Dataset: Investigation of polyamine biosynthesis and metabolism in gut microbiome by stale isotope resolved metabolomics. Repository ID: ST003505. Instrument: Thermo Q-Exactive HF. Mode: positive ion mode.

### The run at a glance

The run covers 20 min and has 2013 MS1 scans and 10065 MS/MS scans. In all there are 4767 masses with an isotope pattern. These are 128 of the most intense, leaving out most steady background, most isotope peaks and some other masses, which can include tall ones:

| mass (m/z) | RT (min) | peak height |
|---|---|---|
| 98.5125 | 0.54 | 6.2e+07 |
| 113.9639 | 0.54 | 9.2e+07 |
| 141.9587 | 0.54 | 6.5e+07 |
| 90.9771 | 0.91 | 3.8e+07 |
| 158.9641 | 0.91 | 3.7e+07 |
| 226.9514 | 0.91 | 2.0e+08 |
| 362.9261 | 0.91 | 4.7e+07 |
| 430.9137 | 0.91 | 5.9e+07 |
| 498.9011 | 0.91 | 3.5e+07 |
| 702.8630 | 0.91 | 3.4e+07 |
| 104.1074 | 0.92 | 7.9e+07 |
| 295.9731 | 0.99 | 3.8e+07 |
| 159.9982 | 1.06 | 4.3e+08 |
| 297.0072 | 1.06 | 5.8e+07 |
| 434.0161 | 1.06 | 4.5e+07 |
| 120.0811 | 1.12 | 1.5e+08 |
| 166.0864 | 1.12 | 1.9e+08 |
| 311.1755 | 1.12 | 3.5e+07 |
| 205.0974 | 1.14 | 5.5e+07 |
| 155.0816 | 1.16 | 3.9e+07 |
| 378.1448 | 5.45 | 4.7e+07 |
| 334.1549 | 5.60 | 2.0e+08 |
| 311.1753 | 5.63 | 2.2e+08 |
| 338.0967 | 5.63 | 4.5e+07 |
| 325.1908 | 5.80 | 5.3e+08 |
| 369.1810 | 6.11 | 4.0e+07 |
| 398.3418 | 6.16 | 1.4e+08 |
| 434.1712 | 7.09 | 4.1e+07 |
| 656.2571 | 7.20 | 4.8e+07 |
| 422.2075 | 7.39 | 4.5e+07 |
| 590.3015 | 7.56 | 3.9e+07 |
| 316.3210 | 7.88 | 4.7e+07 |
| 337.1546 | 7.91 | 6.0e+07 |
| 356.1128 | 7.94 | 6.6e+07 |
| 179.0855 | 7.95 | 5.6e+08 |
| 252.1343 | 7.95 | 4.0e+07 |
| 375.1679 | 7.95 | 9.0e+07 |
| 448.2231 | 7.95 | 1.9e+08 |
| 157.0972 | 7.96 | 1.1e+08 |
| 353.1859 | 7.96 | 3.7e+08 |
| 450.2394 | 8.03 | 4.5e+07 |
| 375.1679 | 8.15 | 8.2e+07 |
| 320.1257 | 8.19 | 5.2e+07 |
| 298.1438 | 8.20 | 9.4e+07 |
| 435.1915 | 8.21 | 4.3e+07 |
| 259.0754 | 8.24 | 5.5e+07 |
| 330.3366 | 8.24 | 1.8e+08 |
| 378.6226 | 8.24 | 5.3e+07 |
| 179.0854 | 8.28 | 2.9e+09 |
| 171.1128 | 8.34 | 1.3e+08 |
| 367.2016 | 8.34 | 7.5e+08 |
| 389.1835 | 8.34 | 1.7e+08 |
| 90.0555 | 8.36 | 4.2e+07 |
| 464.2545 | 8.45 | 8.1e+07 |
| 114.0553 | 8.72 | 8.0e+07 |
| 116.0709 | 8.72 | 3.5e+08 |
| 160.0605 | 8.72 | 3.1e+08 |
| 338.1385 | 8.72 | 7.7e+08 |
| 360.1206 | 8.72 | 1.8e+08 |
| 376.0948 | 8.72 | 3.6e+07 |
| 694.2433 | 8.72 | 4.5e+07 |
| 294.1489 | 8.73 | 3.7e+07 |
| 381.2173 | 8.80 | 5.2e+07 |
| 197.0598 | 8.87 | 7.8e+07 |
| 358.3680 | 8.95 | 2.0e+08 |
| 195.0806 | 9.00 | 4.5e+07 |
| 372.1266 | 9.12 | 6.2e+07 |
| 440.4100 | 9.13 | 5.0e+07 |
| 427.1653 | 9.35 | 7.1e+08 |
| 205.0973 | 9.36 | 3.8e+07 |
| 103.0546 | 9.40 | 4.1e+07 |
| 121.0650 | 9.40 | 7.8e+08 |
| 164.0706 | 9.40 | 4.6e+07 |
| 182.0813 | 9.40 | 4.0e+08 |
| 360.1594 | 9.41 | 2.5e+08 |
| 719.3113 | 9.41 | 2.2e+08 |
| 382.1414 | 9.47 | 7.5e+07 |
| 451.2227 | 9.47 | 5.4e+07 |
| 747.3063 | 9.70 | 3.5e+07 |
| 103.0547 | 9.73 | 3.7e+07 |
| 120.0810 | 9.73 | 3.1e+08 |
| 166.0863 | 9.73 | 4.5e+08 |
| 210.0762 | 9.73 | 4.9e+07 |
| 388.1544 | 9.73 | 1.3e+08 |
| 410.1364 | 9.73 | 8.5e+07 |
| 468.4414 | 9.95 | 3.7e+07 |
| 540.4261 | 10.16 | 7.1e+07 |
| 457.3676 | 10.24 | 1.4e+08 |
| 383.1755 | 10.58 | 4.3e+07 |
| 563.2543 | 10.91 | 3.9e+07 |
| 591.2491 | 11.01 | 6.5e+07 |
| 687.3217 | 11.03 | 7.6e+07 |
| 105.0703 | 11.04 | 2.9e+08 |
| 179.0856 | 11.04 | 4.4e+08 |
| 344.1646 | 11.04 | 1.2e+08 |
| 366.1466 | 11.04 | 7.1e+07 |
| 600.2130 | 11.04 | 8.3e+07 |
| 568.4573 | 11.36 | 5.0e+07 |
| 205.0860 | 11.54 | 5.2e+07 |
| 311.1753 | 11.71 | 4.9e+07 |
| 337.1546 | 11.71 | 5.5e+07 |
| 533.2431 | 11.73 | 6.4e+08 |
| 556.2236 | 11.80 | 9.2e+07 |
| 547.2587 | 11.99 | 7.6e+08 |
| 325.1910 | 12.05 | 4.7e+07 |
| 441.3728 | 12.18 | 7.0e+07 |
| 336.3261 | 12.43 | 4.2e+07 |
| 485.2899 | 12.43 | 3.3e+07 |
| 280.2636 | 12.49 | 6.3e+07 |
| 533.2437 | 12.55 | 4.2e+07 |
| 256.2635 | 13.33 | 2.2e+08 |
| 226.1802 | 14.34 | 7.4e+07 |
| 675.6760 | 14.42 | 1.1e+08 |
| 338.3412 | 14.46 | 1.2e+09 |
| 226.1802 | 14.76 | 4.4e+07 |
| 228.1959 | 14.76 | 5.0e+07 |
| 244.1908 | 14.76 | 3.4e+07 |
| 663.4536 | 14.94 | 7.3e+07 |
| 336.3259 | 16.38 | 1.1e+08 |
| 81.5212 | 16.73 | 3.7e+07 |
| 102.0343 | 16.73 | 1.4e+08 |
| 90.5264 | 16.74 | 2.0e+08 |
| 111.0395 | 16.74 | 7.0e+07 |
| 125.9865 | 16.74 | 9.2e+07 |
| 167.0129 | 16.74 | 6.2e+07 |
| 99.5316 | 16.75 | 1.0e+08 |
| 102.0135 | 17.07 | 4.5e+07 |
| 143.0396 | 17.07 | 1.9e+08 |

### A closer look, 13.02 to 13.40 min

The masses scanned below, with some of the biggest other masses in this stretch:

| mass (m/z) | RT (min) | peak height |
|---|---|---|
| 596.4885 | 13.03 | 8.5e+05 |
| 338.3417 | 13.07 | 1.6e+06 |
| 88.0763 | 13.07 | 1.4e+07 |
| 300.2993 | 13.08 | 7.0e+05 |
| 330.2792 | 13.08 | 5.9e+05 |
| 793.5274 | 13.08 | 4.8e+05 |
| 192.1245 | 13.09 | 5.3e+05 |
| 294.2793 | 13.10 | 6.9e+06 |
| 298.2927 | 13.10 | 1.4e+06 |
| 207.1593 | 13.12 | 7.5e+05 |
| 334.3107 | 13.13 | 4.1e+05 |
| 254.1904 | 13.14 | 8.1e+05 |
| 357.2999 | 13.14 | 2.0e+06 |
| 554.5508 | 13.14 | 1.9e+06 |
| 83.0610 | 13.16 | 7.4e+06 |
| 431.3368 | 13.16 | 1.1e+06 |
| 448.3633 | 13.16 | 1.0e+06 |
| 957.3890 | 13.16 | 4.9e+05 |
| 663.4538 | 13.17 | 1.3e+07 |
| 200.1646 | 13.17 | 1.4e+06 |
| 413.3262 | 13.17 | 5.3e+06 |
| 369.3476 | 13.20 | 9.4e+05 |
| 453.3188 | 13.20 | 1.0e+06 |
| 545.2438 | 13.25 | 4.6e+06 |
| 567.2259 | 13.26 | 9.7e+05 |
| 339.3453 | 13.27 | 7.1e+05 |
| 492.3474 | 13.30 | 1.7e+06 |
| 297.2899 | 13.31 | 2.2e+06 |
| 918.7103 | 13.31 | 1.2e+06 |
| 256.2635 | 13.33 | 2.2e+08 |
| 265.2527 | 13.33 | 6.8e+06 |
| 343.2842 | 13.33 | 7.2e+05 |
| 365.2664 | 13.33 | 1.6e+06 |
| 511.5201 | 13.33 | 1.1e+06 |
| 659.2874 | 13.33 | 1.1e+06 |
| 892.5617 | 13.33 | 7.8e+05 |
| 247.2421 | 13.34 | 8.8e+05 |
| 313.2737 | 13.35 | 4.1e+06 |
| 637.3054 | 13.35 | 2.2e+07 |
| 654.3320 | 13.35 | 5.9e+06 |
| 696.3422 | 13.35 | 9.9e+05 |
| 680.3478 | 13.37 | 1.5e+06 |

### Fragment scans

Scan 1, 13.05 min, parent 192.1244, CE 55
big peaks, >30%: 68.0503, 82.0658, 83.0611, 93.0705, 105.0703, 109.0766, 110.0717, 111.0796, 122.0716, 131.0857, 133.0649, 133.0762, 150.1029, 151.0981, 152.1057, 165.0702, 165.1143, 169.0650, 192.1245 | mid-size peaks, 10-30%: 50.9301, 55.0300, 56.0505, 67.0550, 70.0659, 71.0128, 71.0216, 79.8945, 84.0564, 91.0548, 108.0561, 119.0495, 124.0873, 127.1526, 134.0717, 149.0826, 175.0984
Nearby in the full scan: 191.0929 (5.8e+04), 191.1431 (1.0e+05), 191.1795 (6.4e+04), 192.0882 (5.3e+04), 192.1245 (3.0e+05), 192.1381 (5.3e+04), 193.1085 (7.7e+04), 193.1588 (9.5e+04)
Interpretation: Best ion formula, uncertain: C9H14N5+. (p = 0.56).
Assigned peaks:
  m/z 55.0300 C2H3N2+
  m/z 56.0505 C3H6N+
  m/z 67.0550 C5H7+
  m/z 68.0503 C4H6N+
  m/z 70.0659 C4H8N+
  m/z 82.0658 C5H8N+
  m/z 83.0611 C4H7N2+
  m/z 84.0564 C3H6N3+
  m/z 108.0561 C5H6N3+ (C4H8N2 lost)
  m/z 109.0766 C6H9N2+ (C3H5N3 lost)
  m/z 110.0717 C5H8N3+ (C4H6N2 lost)
  m/z 122.0716 C6H8N3+ (C3H6N2 lost)
  m/z 124.0873 C6H10N3+ (C3H4N2 lost)
  m/z 133.0649 C7H7N3+•
  m/z 133.0762 C8H9N2+ (CH5N3 lost)
  m/z 134.0717 C7H8N3+ (C2H6N2 lost)
  m/z 149.0826 C7H9N4+ (C2H5N lost)
  m/z 150.1029 C8H12N3+ (CH2N2 lost)
  m/z 151.0981 C7H11N4+ (C2H3N lost)
  m/z 152.1057 C7H12N4+•
  m/z 165.1143 C8H13N4+ (HCN lost)
  m/z 175.0984 C9H11N4+ (NH3 lost)
  m/z 192.1245 C9H14N5+ precursor

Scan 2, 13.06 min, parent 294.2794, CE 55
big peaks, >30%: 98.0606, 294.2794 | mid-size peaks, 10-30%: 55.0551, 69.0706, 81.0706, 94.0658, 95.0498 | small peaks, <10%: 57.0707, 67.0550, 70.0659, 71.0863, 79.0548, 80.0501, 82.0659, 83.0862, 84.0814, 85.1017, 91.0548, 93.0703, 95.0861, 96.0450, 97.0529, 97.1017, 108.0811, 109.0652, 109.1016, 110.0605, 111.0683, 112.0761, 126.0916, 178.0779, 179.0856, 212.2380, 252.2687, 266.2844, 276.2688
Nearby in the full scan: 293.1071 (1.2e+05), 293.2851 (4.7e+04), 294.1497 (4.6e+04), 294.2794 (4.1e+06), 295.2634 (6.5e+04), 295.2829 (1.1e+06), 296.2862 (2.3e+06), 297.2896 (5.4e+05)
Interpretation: Likely formula C19H35NO ([M+H]+, ion C19H36NO+). (p = 0.85).
Assigned peaks:
  m/z 55.0551 C4H7+
  m/z 57.0707 C4H9+
  m/z 67.0550 C5H7+
  m/z 69.0706 C5H9+
  m/z 70.0659 C4H8N+
  m/z 71.0863 C5H11+
  m/z 79.0548 C6H7+
  m/z 80.0501 C5H6N+
  m/z 81.0706 C6H9+
  m/z 82.0659 C5H8N+
  m/z 83.0862 C6H11+
  m/z 84.0814 C5H10N+
  m/z 85.1017 C6H13+
  m/z 91.0548 C7H7+
  m/z 93.0703 C7H9+
  m/z 94.0658 C6H8N+
  m/z 95.0498 C6H7O+
  m/z 95.0861 C7H11+
  m/z 96.0450 C5H6NO+
  m/z 97.1017 C7H13+
  m/z 98.0606 C5H8NO+
  m/z 108.0811 C7H10N+
  m/z 109.0652 C7H9O+
  m/z 109.1016 C8H13+
  m/z 110.0605 C6H8NO+
  m/z 112.0761 C6H10NO+
  m/z 126.0916 C7H12NO+
  m/z 212.2380 C14H30N+ (C5H6O lost)
  m/z 252.2687 C17H34N+ (C2H2O lost)
  m/z 266.2844 C18H36N+ (CO lost)
  m/z 276.2688 C19H34N+ (H2O lost)
  m/z 294.2794 C19H36NO+ precursor

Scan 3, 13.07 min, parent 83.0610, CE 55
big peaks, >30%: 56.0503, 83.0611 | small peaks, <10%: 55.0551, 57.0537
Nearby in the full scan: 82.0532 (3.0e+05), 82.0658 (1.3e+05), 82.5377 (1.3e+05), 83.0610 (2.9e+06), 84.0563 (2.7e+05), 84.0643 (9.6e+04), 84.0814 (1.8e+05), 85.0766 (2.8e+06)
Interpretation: Likely formula C4H6N2 ([M+H]+, ion C4H7N2+). (p = 0.83).
Chance of each structure for C4H6N2 [M+H]+:
  Fomepizole, Cc1cn[nH]c1 (0.29)
  4-methylimidazole, Cc1cnc[nH]1 (0.08)
  1-Methylimidazole, Cn1ccnc1 (0.08)
  2-Methylimidazole, Cc1ncc[nH]1 (0.04)
  none of these (0.51)
Assigned peaks:
  m/z 56.0503 C3H6N+ (HCN lost)
  m/z 83.0611 C4H7N2+ precursor

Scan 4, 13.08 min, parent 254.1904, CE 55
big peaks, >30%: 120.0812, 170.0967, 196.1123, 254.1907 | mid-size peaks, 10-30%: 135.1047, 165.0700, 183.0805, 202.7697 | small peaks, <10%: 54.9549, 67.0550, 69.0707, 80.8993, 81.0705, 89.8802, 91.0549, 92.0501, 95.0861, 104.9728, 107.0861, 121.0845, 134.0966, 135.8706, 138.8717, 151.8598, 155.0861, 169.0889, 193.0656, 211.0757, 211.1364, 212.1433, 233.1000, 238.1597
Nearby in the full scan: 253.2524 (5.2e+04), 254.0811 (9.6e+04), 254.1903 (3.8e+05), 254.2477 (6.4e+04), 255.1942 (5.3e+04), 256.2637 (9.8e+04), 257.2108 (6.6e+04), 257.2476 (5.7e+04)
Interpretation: The ion is C18H24N+. (p = 1.00).
Assigned peaks:
  m/z 67.0550 C5H7+
  m/z 69.0707 C5H9+
  m/z 81.0705 C6H9+
  m/z 95.0861 C7H11+
  m/z 107.0861 C8H11+
  m/z 120.0812 C8H10N+
  m/z 134.0966 C9H12N+
  m/z 135.1047 C9H13N+•
  m/z 170.0967 C12H12N+ (C6H12 lost)
  m/z 196.1123 C14H14N+ (C4H10 lost)
  m/z 212.1433 C15H18N+ (C3H6 lost)
  m/z 254.1907 C18H24N+ precursor

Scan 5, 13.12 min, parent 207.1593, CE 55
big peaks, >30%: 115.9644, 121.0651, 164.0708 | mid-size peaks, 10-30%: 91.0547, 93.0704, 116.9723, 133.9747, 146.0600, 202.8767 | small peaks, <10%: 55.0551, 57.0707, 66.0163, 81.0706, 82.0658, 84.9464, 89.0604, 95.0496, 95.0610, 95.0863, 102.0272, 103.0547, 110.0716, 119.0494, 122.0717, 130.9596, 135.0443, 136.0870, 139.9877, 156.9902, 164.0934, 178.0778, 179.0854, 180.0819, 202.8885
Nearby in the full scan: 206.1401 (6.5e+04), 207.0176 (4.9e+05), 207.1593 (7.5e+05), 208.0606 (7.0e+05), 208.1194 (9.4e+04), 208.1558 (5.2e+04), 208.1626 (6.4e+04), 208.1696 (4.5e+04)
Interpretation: Best ion formula, uncertain: C10H23O4+. The call may need more than this one scan. Much of the strong signal is not assigned to this ion.

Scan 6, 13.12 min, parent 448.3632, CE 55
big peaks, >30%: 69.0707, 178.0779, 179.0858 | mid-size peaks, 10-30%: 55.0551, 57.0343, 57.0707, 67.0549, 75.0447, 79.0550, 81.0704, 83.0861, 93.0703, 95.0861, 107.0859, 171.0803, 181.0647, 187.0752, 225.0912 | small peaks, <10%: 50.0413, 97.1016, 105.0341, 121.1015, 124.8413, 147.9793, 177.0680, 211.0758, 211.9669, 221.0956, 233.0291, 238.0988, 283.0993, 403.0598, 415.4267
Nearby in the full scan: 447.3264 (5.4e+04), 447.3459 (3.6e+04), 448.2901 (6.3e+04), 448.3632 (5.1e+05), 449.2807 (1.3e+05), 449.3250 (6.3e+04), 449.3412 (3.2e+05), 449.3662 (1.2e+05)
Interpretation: Best ion formula, uncertain: C24H50NO6+. Another ion of the same compound would help confirm this.

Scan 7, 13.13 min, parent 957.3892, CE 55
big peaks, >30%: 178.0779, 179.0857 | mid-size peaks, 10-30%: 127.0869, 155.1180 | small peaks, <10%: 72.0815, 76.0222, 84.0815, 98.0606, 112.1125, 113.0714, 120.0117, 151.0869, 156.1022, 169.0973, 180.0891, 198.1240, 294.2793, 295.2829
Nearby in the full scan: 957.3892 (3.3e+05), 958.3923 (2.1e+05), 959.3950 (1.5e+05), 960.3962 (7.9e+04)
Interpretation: Fragments with one fitting formula: 155.1180 C8H15N2O+, 127.0869 C6H11N2O+, 113.0714 C5H9N2O+, 72.0815 C4H10N+. Formula: undetermined. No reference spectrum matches.

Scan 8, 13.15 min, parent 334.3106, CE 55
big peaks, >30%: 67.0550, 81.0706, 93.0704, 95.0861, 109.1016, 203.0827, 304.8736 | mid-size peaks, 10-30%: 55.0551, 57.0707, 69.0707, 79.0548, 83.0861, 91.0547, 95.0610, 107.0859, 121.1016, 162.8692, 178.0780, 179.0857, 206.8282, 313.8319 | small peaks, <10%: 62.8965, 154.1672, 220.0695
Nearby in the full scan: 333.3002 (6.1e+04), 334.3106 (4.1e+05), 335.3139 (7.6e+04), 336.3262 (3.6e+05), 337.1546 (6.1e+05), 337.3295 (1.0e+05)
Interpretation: The ion is C22H40NO+. (p = 1.00).
Assigned peaks:
  m/z 55.0551 C4H7+
  m/z 57.0707 C4H9+
  m/z 67.0550 C5H7+
  m/z 69.0707 C5H9+
  m/z 79.0548 C6H7+
  m/z 81.0706 C6H9+
  m/z 83.0861 C6H11+
  m/z 91.0547 C7H7+
  m/z 93.0704 C7H9+
  m/z 95.0861 C7H11+
  m/z 107.0859 C8H11+
  m/z 109.1016 C8H13+
  m/z 121.1016 C9H13+

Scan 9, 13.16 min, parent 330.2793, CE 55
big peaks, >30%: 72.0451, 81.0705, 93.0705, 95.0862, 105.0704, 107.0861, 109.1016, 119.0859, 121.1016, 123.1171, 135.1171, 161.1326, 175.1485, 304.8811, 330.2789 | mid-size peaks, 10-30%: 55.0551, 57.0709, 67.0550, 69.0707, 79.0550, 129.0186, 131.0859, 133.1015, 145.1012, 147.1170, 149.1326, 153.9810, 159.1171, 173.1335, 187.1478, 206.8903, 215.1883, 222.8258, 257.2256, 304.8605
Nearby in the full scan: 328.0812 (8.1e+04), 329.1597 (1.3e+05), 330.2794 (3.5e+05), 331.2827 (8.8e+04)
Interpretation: The ion is C22H36NO+. (p = 0.97).
Assigned peaks:
  m/z 55.0551 C4H7+
  m/z 57.0709 C4H9+
  m/z 67.0550 C5H7+
  m/z 69.0707 C5H9+
  m/z 72.0451 C3H6NO+
  m/z 79.0550 C6H7+
  m/z 81.0705 C6H9+
  m/z 93.0705 C7H9+
  m/z 95.0862 C7H11+
  m/z 105.0704 C8H9+
  m/z 107.0861 C8H11+
  m/z 109.1016 C8H13+
  m/z 119.0859 C9H11+
  m/z 121.1016 C9H13+
  m/z 123.1171 C9H15+
  m/z 131.0859 C10H11+
  m/z 133.1015 C10H13+
  m/z 135.1171 C10H15+
  m/z 145.1012 C11H13+
  m/z 147.1170 C11H15+
  m/z 149.1326 C11H17+
  m/z 159.1171 C12H15+
  m/z 161.1326 C12H17+
  m/z 173.1335 C13H17+
  m/z 175.1485 C13H19+
  m/z 330.2789 C22H36NO+ precursor

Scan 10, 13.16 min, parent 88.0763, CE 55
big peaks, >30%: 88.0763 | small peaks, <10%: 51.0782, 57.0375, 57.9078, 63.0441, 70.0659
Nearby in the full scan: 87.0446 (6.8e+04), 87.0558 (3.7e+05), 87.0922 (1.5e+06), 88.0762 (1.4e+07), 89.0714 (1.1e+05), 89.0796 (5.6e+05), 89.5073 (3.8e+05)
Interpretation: Losses from the precursor: H2O to 70.0659. Fragments with one fitting formula: 70.0659 C4H8N+. Formula: undetermined. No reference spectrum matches.

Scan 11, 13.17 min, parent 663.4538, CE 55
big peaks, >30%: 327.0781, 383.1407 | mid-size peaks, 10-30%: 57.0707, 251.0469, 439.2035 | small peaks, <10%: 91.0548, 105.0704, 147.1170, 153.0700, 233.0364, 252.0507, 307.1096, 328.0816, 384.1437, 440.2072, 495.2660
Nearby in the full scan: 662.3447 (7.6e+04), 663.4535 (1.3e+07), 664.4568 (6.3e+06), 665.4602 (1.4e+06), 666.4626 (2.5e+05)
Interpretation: Likely formula C42H63O4P ([M+H]+, ion C42H64O4P+).

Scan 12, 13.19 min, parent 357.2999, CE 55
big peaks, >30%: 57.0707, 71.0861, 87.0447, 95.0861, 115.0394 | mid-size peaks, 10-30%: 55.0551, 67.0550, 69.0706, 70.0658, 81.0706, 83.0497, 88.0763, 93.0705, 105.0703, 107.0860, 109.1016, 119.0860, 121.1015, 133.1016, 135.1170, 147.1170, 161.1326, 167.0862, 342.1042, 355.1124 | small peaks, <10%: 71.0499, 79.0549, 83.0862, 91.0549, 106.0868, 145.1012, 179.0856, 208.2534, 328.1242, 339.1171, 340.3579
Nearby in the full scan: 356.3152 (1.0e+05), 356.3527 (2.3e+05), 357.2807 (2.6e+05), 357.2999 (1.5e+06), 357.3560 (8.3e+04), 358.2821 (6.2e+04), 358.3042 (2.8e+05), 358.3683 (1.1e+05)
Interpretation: Fragments with one fitting formula: 147.1170 C11H15+, 135.1170 C10H15+, 133.1016 C10H13+, 121.1015 C9H13+, 119.0860 C9H11+, 115.0394 C5H7O3+, 109.1016 C8H13+, 107.0860 C8H11+, 106.0868 C4H12NO2+, 105.0703 C8H9+, 95.0861 C7H11+, 93.0705 C7H9+, 91.0549 C7H7+, 88.0763 C4H10NO+, 87.0447 C4H7O2+, 83.0862 C6H11+, 83.0497 C5H7O+, 81.0706 C6H9+, 79.0549 C6H7+, 71.0861 C5H11+, 71.0499 C4H7O+, 70.0658 C4H8N+, 69.0706 C5H9+, 67.0550 C5H7+. Formula: undetermined. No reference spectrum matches.

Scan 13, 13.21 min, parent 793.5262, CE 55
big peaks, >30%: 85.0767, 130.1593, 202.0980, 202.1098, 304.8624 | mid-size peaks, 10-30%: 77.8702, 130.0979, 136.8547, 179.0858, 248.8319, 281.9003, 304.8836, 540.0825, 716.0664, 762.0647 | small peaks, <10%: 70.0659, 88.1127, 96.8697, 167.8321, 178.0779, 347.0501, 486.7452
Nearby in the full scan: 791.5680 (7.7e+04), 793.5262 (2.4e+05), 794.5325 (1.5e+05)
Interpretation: Fragments with one fitting formula: 130.1593 C8H20N+, 130.0979 C5H12N3O+, 88.1127 C5H14N+, 85.0767 C4H9N2+, 70.0659 C4H8N+. Formula: undetermined. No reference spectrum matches.

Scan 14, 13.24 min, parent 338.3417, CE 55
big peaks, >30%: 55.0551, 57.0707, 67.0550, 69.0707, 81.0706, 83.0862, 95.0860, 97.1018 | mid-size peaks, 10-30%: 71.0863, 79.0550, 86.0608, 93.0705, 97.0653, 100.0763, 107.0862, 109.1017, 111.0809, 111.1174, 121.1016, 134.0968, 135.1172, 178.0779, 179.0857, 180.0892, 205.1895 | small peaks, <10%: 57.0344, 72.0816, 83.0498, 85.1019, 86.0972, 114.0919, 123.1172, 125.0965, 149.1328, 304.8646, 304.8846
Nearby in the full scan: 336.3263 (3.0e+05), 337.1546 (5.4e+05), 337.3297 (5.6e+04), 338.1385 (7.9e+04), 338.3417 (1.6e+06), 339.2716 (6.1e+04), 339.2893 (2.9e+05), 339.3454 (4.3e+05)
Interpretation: C22H43NO, seen as [M+H]+: FA 22:1 amide. The chain is known only by its carbons and double bonds. Compound class: fatty acid amide.
Assigned peaks:
  m/z 55.0551 C4H7+
  m/z 57.0344 C3H5O+
  m/z 57.0707 C4H9+
  m/z 67.0550 C5H7+
  m/z 69.0707 C5H9+
  m/z 71.0863 C5H11+
  m/z 81.0706 C6H9+
  m/z 83.0862 C6H11+
  m/z 85.1019 C6H13+
  m/z 86.0608 C4H8NO+
  m/z 93.0705 C7H9+
  m/z 95.0860 C7H11+
  m/z 97.0653 C6H9O+
  m/z 97.1018 C7H13+
  m/z 100.0763 C5H10NO+
  m/z 107.0862 C8H11+
  m/z 109.1017 C8H13+
  m/z 111.0809 C7H11O+
  m/z 111.1174 C8H15+
  m/z 114.0919 C6H12NO+
  m/z 121.1016 C9H13+
  m/z 123.1172 C9H15+
  m/z 125.0965 C8H13O+
  m/z 135.1172 C10H15+
  m/z 149.1328 C11H17+

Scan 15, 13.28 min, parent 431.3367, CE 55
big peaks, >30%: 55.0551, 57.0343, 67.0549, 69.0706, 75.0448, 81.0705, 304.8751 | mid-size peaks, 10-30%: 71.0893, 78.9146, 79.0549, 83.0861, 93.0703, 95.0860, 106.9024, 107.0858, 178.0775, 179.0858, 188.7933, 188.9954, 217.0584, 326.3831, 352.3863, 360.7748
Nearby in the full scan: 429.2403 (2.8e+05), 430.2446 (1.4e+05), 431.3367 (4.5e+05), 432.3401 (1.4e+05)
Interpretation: Elutes with scan 6, and together they fit one molecule, C24H46O6, as [M+NH4]+ there and [M+H]+ here. So this ion is probably C24H47O6+.
Assigned peaks:
  m/z 55.0551 C4H7+
  m/z 57.0343 C3H5O+
  m/z 67.0549 C5H7+
  m/z 69.0706 C5H9+
  m/z 75.0448 C3H7O2+
  m/z 79.0549 C6H7+
  m/z 81.0705 C6H9+
  m/z 83.0861 C6H11+
  m/z 93.0703 C7H9+
  m/z 95.0860 C7H11+
  m/z 107.0858 C8H11+

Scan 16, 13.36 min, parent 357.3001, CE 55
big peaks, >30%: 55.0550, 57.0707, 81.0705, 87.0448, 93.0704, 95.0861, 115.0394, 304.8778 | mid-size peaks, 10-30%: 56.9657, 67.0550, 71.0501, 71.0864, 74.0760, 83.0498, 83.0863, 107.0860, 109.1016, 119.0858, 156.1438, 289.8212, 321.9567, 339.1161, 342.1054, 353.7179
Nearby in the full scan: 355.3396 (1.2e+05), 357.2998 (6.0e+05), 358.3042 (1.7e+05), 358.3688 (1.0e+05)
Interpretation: Likely formula C21H40O4 ([M+H]+, ion C21H41O4+). (p = 0.96). Class: Fatty Acyls.
Assigned peaks:
  m/z 55.0550 C4H7+
  m/z 57.0707 C4H9+
  m/z 67.0550 C5H7+
  m/z 71.0501 C4H7O+
  m/z 71.0864 C5H11+
  m/z 81.0705 C6H9+
  m/z 83.0498 C5H7O+
  m/z 83.0863 C6H11+
  m/z 87.0448 C4H7O2+
  m/z 93.0704 C7H9+
  m/z 95.0861 C7H11+
  m/z 107.0860 C8H11+
  m/z 109.1016 C8H13+
  m/z 115.0394 C5H7O3+
  m/z 119.0858 C9H11+

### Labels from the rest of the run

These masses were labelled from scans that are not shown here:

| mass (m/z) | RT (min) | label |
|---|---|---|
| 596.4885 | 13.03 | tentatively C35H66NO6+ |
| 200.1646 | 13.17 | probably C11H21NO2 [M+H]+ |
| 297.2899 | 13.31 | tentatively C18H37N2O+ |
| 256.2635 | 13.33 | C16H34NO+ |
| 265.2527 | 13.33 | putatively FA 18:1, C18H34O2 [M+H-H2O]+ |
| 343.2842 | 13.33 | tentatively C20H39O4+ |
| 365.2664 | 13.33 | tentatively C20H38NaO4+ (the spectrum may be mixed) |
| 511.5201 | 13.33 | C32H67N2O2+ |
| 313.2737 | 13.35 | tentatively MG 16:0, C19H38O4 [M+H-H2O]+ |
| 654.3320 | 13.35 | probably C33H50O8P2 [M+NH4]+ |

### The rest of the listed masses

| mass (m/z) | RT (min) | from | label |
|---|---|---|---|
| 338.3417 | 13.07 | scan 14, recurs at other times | putatively FA 22:1 amide, C22H43NO [M+H]+, usually a lab contaminant (perhaps background, or a peak's tail) |
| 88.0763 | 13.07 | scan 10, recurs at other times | unassigned (perhaps background, or a peak's tail) |
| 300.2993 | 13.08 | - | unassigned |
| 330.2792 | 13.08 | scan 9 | C22H36NO+ |
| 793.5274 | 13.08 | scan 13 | unassigned |
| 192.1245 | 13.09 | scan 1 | tentatively C9H14N5+ |
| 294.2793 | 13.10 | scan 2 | probably C19H35NO [M+H]+ |
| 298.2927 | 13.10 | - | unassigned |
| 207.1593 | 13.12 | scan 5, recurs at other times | tentatively C10H23O4+ (the spectrum may be mixed) (perhaps background, or a peak's tail) |
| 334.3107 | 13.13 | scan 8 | C22H40NO+ |
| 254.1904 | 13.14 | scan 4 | C18H24N+ |
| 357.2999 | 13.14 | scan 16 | probably C21H40O4 [M+H]+ |
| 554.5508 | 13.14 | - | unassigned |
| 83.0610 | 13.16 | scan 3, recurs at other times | probably C4H6N2 [M+H]+ (perhaps background, or a peak's tail) |
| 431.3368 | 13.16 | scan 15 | tentatively C24H47O6+, which with 453.3188, 448.3633 and 413.3262 fits [M+H]+ of C24H46O6 |
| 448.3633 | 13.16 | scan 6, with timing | probably [M+NH4]+ of the molecule that gives 431.3368 (tentatively C24H46O6) |
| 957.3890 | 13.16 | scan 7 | unassigned |
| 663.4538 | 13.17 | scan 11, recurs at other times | probably C42H63O4P [M+H]+ (perhaps background, or a peak's tail) |
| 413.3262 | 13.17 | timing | probably [M+H-H2O]+ of the molecule that gives 431.3368 (tentatively C24H46O6) |
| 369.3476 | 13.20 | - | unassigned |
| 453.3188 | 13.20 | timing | probably [M+Na]+ of the molecule that gives 431.3368 (tentatively C24H46O6) |
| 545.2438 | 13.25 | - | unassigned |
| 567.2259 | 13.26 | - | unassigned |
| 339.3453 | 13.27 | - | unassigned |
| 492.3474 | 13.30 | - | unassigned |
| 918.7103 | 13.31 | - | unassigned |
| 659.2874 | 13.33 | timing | probably [M+Na]+ of the molecule that gives 654.3320 (C33H50O8P2) |
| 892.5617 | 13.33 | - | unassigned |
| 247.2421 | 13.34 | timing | probably [M+H-2H2O]+ of the molecule that gives 265.2527 (putatively FA 18:1) |
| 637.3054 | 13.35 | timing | probably [M+H]+ of the molecule that gives 654.3320 (C33H50O8P2) |
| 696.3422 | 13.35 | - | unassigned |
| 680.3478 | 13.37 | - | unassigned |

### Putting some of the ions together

- At 13.16 min, 4 masses probably come from one molecule, C24H46O6: 431.3368 [M+H]+, 453.3188 [M+Na]+, 448.3633 [M+NH4]+ and 413.3262 [M+H-H2O]+.
- At 13.33 min, 2 masses probably come from one molecule, putatively FA 18:1 (C18H34O2): 265.2527 [M+H-H2O]+ and 247.2421 [M+H-2H2O]+.
- At 13.35 min, 3 masses probably come from one molecule, C33H50O8P2: 654.3320 [M+NH4]+, 637.3054 [M+H]+ and 659.2874 [M+Na]+.